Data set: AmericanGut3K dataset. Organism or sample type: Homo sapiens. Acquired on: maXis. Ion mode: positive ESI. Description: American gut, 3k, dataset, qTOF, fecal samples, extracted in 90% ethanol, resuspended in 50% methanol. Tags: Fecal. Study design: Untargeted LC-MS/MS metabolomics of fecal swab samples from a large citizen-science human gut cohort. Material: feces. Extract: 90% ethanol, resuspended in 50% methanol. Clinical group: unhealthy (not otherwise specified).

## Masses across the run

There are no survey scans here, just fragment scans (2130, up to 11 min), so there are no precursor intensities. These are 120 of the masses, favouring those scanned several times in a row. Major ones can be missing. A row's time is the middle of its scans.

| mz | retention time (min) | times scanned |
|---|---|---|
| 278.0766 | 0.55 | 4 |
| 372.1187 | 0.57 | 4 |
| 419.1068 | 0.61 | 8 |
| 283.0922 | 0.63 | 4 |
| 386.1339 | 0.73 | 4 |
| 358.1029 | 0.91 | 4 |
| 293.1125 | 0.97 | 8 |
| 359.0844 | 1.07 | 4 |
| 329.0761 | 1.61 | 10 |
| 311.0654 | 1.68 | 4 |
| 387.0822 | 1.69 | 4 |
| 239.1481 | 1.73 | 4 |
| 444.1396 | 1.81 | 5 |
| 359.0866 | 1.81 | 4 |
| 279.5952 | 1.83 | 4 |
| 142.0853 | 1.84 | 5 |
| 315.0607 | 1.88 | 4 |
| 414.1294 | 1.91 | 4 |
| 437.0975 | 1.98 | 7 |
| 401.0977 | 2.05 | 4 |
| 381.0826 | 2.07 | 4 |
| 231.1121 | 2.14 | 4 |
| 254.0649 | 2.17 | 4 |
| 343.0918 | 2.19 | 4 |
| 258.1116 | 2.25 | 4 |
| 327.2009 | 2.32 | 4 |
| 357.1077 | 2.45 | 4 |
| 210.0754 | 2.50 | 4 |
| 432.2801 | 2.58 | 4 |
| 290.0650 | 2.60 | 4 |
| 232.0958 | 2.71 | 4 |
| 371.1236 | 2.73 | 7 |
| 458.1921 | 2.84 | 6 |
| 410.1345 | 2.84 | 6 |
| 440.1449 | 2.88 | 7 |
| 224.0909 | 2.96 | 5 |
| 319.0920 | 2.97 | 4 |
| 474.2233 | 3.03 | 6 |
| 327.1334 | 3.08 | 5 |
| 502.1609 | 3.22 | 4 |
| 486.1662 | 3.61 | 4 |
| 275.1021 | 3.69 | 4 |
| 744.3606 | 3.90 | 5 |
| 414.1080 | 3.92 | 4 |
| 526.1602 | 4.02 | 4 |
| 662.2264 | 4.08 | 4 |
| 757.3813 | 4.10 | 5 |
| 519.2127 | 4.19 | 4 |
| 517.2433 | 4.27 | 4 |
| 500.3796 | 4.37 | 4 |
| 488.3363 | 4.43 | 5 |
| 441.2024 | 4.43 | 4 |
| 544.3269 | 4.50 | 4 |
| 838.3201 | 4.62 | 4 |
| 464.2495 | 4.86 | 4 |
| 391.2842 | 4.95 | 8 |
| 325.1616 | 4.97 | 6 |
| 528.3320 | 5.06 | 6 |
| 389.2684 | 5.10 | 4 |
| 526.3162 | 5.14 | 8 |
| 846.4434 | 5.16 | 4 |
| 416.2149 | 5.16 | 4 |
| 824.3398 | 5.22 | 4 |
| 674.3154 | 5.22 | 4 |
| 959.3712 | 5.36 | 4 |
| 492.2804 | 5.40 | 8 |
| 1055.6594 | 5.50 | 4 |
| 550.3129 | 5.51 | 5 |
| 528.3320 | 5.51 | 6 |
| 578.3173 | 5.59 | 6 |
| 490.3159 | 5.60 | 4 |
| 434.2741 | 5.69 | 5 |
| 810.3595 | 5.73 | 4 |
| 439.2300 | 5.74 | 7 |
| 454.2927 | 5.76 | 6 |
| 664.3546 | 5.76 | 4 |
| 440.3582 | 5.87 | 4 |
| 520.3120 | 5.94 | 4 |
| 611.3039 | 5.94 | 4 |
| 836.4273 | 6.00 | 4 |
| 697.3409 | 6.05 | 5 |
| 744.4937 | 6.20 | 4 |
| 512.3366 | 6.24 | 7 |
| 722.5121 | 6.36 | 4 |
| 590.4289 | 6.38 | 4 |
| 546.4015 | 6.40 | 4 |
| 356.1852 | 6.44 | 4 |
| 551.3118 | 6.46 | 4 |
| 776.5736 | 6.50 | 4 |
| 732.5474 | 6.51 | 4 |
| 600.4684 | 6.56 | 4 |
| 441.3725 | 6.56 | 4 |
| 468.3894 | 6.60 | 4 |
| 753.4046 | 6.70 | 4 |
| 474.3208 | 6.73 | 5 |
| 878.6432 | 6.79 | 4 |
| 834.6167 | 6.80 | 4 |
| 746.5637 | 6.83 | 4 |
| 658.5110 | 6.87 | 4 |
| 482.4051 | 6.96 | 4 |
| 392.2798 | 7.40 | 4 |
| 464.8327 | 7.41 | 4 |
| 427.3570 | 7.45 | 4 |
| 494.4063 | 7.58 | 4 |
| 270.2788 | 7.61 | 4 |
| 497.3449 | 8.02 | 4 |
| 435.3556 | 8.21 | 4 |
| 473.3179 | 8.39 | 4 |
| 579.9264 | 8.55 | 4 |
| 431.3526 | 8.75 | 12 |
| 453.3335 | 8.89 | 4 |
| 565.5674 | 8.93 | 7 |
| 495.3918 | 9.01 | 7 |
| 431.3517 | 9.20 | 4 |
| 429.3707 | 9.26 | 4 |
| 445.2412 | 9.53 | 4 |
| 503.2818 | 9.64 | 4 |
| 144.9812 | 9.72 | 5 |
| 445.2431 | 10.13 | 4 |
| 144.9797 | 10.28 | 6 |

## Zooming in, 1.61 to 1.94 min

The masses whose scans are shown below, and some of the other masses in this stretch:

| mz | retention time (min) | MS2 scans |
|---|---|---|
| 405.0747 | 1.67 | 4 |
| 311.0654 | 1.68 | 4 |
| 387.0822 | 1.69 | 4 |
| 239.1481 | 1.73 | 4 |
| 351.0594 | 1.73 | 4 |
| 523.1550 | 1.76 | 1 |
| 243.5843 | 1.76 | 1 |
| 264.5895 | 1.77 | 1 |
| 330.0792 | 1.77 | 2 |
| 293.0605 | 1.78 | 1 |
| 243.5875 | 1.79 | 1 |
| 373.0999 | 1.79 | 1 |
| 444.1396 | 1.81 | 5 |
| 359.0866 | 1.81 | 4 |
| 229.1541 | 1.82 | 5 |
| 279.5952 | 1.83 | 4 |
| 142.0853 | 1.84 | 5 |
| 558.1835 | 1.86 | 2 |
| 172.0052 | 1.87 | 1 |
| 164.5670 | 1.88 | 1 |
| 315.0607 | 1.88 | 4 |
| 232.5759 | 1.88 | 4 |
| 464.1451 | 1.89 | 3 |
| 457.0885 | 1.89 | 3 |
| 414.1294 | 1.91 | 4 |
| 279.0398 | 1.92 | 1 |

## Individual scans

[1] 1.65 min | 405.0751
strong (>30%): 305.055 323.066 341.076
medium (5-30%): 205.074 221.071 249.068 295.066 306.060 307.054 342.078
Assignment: Candidate ion formulas, none certain: C18H17N2O7S+ 0.40. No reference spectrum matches.

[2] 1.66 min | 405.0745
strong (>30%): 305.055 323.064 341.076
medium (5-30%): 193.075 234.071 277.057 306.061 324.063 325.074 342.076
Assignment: Candidate ion formulas, none certain: C18H17N2O7S+ 0.56. If right, neutral C18H16N2O7S, [M+H]+. Assuming C18H17N2O7S+: assigned product ions: 341.076 C17H13N2O6+, 323.064 C17H11N2O5+, 305.055 C17H9N2O4+, 193.075 C13H9N2+. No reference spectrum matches.

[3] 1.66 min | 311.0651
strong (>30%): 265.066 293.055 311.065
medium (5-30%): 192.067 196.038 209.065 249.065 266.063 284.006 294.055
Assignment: Likely formula C16H10N2O5 ([M+H]+, ion C16H11N2O5+). This scan alone may not settle the call.
Peaks:
- 311.065: precursor
- 293.055: C16H9N2O4+
- 249.065: C15H9N2O2+
- 192.067: C13H8N2+•

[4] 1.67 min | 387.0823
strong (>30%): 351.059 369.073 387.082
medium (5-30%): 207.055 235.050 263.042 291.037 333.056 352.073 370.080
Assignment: Likely formula C18H14N2O8 ([M+H]+, ion C18H15N2O8+). This scan alone may not settle the call.
Peaks:
- 387.082: precursor
- 370.080: C18H14N2O7+•
- 369.073: C18H13N2O7+
- 351.059: C18H11N2O6+
- 291.037: C13H9NO7+•
- 263.042: C12H9NO6+•
- 207.055: C13H7N2O+

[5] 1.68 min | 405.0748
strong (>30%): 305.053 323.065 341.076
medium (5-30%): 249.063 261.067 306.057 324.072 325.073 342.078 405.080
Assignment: Candidate ion formulas, none certain: C18H17N2O7S+ 0.43. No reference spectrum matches.

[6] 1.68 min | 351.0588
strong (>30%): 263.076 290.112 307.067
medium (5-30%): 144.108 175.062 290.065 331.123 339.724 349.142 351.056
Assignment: The ion is C16H12N2NaO6+. This ion alone may not settle the call. Some main peaks are unassigned, so the spectrum may be mixed.

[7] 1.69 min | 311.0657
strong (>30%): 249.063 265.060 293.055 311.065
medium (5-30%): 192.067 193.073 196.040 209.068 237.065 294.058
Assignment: The ion is C16H11N2O5+.
Peaks:
- 311.065: precursor
- 293.055: C16H9N2O4+
- 265.060: C15H9N2O3+
- 237.065: C14H9N2O2+
- 192.067: C13H8N2+•

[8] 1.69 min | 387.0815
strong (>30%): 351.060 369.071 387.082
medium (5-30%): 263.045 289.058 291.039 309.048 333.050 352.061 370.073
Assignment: Likely formula C18H14N2O8 ([M+H]+, ion C18H15N2O8+). This scan alone may not settle the call.
Peaks:
- 387.082: precursor
- 369.071: C18H13N2O7+
- 351.060: C18H11N2O6+

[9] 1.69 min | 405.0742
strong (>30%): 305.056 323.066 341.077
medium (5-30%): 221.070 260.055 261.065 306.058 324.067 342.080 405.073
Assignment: Candidate ion formulas, none certain: C18H17N2O7S+ 0.23. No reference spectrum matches.

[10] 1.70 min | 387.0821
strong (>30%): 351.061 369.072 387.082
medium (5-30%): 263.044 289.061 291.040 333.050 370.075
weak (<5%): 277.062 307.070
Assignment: Likely formula C18H14N2O8 ([M+H]+, ion C18H15N2O8+).
Peaks:
- 387.082: precursor
- 369.072: C18H13N2O7+
- 351.061: C18H11N2O6+
- 307.070: C17H11N2O4+
- 289.061: C17H9N2O3+

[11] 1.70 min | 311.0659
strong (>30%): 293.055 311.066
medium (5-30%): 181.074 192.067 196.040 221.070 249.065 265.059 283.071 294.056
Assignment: The ion is C16H11N2O5+.
Peaks:
- 311.066: precursor
- 293.055: C16H9N2O4+
- 283.071: C15H11N2O4+
- 265.059: C15H9N2O3+
- 249.065: C15H9N2O2+
- 221.070: C14H9N2O+
- 192.067: C13H8N2+•

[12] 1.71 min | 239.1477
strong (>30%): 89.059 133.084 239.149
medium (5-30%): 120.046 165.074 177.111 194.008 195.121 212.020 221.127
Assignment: The ion is C10H23O6+. This scan alone may not settle the call.

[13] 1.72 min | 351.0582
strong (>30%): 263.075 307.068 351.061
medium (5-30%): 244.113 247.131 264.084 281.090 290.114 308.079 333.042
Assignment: The ion is C16H12N2NaO6+. This ion alone may not settle the call. Some main peaks are unassigned, so the spectrum may be mixed.

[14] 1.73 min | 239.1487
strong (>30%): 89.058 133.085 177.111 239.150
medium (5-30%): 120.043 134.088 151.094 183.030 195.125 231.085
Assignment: The ion is C10H23O6+. This scan alone may not settle the call.

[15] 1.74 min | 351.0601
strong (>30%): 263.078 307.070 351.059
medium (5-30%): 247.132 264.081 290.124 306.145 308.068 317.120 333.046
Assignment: Tentative composition C16H12N2NaO6+. This ion alone may not settle the call.
Peaks:
- 351.059: precursor
- 333.046: C16H10N2NaO5+
- 307.070: C15H12N2NaO4+
- 263.078: C14H12N2NaO2+

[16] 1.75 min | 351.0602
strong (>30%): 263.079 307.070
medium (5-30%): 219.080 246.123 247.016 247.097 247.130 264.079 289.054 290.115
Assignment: Tentative composition C16H12N2NaO6+. This ion alone may not settle the call.
Peaks:
- 307.070: C15H12N2NaO4+
- 263.079: C14H12N2NaO2+

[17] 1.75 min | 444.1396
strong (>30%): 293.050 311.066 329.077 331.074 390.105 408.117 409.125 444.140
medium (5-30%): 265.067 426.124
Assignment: Mass differences fit 2 H2O to 408.117. Formula: undetermined. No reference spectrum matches.

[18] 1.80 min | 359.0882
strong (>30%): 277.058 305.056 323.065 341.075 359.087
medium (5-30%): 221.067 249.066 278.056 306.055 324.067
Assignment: Likely formula C17H14N2O7 ([M+H]+, ion C17H15N2O7+).
Peaks:
- 359.087: precursor
- 341.075: C17H13N2O6+
- 323.065: C17H11N2O5+
- 305.056: C17H9N2O4+
- 277.058: C16H9N2O3+
- 249.066: C15H9N2O2+
- 221.067: C11H11NO4+•

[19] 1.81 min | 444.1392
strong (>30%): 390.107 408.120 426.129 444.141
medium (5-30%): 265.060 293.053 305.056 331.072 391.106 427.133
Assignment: Mass differences fit H2O to 426.129, 3 H2O to 390.107. Formula: undetermined. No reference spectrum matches.

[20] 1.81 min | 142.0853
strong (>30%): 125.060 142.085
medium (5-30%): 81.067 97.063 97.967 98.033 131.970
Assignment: Tentative composition C7H12NO2+. This scan alone may not settle the call.
Peaks:
- 142.085: precursor
- 125.060: C7H9O2+

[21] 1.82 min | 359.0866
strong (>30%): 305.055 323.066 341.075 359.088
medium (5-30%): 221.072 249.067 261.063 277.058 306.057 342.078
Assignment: Likely formula C17H14N2O7 ([M+H]+, ion C17H15N2O7+).
Peaks:
- 359.088: precursor
- 341.075: C17H13N2O6+
- 323.066: C17H11N2O5+
- 305.055: C17H9N2O4+
- 277.058: C13H11NO6+•
- 261.063: C13H11NO5+•

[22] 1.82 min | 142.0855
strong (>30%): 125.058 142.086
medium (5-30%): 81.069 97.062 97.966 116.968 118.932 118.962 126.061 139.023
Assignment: Tentative composition C7H12NO2+. This scan alone may not settle the call.

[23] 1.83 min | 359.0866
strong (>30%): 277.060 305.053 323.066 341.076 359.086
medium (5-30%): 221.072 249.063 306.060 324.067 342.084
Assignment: Likely formula C17H14N2O7 ([M+H]+, ion C17H15N2O7+).
Peaks:
- 359.086: precursor
- 342.084: C17H14N2O6+•
- 341.076: C17H13N2O6+
- 323.066: C17H11N2O5+
- 306.060: C14H12NO7+
- 305.053: C17H9N2O4+
- 277.060: C16H9N2O3+
- 249.063: C12H11NO5+•
- 221.072: C14H9N2O+

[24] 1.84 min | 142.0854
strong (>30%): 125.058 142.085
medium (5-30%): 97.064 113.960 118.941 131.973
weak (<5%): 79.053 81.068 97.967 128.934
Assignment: Tentative composition C7H12NO2+. This scan alone may not settle the call.

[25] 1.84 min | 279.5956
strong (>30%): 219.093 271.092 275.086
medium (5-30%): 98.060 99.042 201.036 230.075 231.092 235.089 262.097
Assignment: Formula: undetermined. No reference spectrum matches.

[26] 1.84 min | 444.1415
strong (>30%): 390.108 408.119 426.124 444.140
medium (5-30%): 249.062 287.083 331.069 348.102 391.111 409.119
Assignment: Mass differences fit 2 H2O to 408.119, 3 H2O to 390.108. Formula: undetermined. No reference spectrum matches.

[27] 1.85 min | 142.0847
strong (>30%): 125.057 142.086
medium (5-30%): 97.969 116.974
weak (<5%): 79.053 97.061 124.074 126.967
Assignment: Tentative composition C7H12NO2+.

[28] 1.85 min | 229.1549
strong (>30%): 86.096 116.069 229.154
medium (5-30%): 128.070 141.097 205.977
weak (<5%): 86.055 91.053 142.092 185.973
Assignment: The ion is C11H21N2O3+. This scan alone may not settle the call.

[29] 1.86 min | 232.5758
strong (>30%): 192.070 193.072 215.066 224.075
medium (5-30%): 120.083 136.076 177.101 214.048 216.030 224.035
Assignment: Formula: undetermined. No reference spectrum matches.

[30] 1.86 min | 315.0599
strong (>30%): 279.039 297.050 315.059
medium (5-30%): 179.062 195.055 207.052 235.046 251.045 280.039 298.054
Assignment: Likely formula C15H10N2O6 ([M+H]+, ion C15H11N2O6+).
Peaks:
- 315.059: precursor
- 297.050: C15H9N2O5+
- 235.046: C11H9NO5+•
- 195.055: C12H7N2O+

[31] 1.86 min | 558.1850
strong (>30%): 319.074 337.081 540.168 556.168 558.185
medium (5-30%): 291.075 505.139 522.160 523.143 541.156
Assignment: Mass differences fit NH3 to 541.156. Candidate ion formulas, none certain: C24H32NO14+ 0.13. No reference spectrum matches.

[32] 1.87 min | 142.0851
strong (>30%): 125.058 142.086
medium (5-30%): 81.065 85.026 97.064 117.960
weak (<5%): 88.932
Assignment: Mass differences fit NH3 to 125.058, CH3NO to 97.064. Formula: undetermined. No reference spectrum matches.

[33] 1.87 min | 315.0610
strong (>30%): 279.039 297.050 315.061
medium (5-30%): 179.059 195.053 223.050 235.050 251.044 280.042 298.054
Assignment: Likely formula C15H10N2O6 ([M+H]+, ion C15H11N2O6+).
Peaks:
- 315.061: precursor
- 297.050: C15H9N2O5+
- 223.050: C13H7N2O2+
- 179.059: C12H7N2+

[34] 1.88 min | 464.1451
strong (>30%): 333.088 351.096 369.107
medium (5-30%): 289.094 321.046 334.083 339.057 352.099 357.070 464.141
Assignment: Candidate ion formulas, none certain: C21H23FN3O8+ 0.18. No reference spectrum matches.

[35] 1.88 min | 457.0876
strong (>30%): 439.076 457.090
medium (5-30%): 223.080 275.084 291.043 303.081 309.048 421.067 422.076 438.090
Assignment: Mass differences fit H2O to 439.076, 2 H2O to 421.067. Candidate ion formulas, none certain: C19H19F2N2O7S+ 0.21. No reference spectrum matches.

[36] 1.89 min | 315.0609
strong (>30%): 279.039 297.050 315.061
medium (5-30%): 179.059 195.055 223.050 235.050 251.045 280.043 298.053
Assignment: Likely formula C15H10N2O6 ([M+H]+, ion C15H11N2O6+).
Peaks:
- 315.061: precursor
- 297.050: C15H9N2O5+
- 223.050: C13H7N2O2+
- 195.055: C12H7N2O+
- 179.059: C12H7N2+

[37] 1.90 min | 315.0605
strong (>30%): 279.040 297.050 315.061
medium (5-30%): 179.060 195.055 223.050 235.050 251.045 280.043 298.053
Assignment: Likely formula C15H10N2O6 ([M+H]+, ion C15H11N2O6+).
Peaks:
- 315.061: precursor
- 297.050: C15H9N2O5+
- 223.050: C13H7N2O2+
- 195.055: C12H7N2O+
- 179.060: C12H7N2+

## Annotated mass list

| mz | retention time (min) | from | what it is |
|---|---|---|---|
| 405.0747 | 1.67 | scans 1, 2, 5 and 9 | unknown |
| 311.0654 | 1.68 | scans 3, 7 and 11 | probably C16H10N2O5 [M+H]+ |
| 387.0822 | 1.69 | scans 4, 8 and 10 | probably C18H14N2O8 [M+H]+ |
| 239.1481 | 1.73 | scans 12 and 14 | probably C10H23O6+ |
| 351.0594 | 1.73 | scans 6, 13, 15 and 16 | probably C16H12N2NaO6+ (the spectrum may be mixed) |
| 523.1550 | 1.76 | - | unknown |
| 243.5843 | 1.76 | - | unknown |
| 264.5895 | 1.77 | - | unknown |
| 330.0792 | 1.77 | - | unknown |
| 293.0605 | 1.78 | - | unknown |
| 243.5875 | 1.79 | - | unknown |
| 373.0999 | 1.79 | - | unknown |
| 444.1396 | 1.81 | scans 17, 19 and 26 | unknown |
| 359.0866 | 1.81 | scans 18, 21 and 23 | probably C17H14N2O7 [M+H]+ |
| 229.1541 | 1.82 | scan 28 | probably C11H21N2O3+ |
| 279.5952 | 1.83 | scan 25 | unknown |
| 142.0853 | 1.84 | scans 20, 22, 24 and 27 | tentatively C7H12NO2+ |
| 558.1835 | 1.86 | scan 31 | unknown |
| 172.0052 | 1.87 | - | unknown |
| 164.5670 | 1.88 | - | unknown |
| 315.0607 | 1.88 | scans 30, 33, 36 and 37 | probably C15H10N2O6 [M+H]+ |
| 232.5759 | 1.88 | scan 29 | unknown |
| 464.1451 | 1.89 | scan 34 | unknown |
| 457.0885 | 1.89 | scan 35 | unknown |
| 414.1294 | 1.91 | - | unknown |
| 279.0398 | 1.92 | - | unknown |